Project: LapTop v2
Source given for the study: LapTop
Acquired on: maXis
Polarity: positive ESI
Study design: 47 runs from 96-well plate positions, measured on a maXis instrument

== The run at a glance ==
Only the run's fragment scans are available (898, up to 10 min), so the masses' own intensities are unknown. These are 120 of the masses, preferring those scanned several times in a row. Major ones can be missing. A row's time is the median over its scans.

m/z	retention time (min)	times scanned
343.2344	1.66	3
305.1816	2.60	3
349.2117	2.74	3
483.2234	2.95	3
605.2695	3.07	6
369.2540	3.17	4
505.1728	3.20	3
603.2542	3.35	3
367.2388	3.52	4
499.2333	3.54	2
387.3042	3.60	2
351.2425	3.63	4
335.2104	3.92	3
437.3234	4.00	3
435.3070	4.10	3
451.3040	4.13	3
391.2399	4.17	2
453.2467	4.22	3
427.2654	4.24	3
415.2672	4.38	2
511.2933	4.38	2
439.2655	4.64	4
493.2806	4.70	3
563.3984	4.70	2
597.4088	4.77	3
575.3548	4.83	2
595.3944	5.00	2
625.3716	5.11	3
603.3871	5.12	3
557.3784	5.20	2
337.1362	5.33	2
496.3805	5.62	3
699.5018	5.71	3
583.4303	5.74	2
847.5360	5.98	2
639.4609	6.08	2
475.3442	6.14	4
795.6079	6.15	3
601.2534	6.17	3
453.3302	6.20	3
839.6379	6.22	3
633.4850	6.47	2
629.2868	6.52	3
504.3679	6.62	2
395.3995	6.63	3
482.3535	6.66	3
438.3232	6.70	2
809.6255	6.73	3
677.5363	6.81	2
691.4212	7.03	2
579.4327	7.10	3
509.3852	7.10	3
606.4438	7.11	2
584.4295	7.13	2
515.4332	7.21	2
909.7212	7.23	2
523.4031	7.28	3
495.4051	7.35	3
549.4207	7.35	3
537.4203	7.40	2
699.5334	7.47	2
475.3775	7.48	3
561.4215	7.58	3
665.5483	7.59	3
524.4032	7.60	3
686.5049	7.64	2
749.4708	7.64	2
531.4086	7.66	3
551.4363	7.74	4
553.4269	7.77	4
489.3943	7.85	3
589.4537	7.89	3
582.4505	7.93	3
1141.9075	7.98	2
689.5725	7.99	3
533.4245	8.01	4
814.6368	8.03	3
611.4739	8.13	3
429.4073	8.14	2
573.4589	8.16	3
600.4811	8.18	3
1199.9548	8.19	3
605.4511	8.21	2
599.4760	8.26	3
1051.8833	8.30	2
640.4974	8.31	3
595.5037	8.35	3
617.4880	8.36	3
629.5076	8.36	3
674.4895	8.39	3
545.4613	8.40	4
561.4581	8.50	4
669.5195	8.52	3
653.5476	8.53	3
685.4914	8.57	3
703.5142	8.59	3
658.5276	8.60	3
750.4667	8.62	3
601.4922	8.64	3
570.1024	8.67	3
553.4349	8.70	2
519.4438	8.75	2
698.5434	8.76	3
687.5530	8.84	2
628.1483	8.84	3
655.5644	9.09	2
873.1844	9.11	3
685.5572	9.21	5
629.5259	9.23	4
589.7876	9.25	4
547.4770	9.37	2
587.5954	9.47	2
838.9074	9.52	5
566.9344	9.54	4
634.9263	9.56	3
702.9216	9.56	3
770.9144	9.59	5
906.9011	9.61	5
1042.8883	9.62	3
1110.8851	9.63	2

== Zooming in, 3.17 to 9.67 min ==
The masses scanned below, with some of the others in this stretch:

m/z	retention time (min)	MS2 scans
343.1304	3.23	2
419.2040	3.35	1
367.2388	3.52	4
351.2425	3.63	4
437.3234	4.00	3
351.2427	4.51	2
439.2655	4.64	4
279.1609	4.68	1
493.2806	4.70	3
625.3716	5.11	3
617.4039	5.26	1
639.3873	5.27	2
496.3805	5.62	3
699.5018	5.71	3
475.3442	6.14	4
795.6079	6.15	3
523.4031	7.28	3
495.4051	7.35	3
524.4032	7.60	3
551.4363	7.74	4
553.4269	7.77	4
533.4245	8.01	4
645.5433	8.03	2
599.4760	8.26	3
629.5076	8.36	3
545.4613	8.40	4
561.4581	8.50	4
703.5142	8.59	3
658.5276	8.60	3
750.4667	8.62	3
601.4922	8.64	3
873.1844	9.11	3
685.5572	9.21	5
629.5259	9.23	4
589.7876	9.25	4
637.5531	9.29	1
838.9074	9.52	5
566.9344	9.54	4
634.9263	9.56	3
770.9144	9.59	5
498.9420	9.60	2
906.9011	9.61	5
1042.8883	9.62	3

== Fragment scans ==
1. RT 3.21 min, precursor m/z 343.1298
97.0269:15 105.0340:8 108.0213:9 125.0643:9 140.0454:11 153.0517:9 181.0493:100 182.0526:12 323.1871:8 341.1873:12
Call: Tentative composition C18H19N2O5+.
Fragment ions:
  105.0340 = C7H5O+
  181.0493 = C9H9O4+

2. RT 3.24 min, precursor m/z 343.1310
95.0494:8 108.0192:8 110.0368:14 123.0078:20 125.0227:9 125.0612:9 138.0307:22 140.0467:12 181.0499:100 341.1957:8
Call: Tentative composition C18H19N2O5+.
Fragment ions:
  95.0494 = C6H7O+
  110.0368 = C6H6O2+•
  125.0227 = C6H5O3+
  138.0307 = C7H6O3+•
  140.0467 = C7H8O3+•
  181.0499 = C9H9O4+

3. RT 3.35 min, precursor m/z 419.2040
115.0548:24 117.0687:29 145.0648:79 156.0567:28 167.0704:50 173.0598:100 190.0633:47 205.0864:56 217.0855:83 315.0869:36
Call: Likely calcium adduct ion: CaC17H35N2O7+.

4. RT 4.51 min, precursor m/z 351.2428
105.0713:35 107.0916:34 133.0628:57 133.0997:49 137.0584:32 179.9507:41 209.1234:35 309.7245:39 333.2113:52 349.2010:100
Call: Tentative composition C23H31N2O+. Much of the strong signal is not assigned to this ion.

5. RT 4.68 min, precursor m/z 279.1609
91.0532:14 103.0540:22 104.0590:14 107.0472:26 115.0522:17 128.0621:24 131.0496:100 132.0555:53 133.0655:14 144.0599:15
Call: Tentative composition C16H23O4+.

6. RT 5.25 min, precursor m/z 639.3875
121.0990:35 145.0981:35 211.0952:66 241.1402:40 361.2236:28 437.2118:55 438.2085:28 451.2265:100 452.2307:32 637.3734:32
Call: Tentative composition C36H56NaO8+.

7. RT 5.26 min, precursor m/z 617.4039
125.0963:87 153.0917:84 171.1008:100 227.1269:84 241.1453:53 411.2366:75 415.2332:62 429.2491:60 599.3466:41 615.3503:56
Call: Tentative composition C36H57O8+.

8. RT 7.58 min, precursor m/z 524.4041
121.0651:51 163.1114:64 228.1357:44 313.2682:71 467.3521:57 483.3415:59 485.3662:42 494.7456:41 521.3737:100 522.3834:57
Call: Tentative composition C27H59NO6P+. A better scan would help confirm this.

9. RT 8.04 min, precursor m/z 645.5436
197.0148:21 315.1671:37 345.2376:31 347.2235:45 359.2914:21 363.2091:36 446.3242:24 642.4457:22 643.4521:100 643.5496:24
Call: Tentative composition C39H74NaO5+.

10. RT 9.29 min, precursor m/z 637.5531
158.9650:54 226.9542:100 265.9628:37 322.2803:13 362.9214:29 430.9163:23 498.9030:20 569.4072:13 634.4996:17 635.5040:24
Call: Reads as inorganic or metal-containing ion.

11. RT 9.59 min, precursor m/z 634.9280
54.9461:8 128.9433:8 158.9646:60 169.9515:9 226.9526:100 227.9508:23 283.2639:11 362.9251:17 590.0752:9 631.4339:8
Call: Reads as inorganic or metal-containing ion. A better scan would help confirm this.

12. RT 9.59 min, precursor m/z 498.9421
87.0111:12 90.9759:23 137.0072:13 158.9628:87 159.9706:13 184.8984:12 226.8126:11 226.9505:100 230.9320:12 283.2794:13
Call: Reads as inorganic or metal-containing ion.

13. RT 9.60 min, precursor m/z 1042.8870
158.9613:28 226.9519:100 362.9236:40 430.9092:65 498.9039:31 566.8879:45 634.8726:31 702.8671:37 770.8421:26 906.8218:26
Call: Likely salt cluster ion: C18H32O28P2Na9K2+.

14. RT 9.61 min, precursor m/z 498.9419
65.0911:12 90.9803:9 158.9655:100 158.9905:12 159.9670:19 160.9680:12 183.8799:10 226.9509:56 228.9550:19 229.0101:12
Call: Reads as inorganic or metal-containing ion.

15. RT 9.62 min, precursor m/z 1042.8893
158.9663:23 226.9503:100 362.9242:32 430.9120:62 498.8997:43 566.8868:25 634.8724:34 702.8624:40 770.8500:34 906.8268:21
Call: Likely salt cluster ion: C18H32O28P2Na9K2+.

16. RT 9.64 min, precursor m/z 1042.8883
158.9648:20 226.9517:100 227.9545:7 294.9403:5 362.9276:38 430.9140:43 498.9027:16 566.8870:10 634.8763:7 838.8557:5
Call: Likely salt cluster ion: C18H30O28S2Na9K2+.

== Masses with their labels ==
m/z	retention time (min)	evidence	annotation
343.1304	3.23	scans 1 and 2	tentatively C18H19N2O5+
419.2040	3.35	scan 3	probably a calcium adduct ion
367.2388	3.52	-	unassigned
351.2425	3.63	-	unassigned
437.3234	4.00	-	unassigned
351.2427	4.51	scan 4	tentatively C23H31N2O+ (the spectrum may be mixed)
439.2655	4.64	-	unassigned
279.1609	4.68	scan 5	tentatively C16H23O4+
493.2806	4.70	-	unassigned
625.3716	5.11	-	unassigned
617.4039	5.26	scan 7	tentatively C36H57O8+
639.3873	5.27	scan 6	tentatively C36H56NaO8+
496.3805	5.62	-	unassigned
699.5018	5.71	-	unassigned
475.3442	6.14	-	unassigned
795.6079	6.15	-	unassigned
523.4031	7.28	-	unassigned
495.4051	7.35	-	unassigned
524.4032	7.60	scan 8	tentatively C27H59NO6P+
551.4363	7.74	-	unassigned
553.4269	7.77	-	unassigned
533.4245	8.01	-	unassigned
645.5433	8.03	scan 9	tentatively C39H74NaO5+
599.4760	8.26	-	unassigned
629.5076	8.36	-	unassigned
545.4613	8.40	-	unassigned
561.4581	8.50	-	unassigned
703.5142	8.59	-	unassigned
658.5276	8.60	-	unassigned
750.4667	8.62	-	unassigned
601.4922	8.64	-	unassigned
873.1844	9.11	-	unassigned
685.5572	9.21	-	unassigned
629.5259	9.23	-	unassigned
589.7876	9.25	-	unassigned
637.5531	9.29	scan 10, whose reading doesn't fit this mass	unassigned
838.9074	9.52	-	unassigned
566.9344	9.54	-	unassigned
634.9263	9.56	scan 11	probably an inorganic or metal-containing ion
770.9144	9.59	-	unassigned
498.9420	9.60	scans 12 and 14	probably an inorganic or metal-containing ion
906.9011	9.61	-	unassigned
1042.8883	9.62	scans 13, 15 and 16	probably a salt cluster ion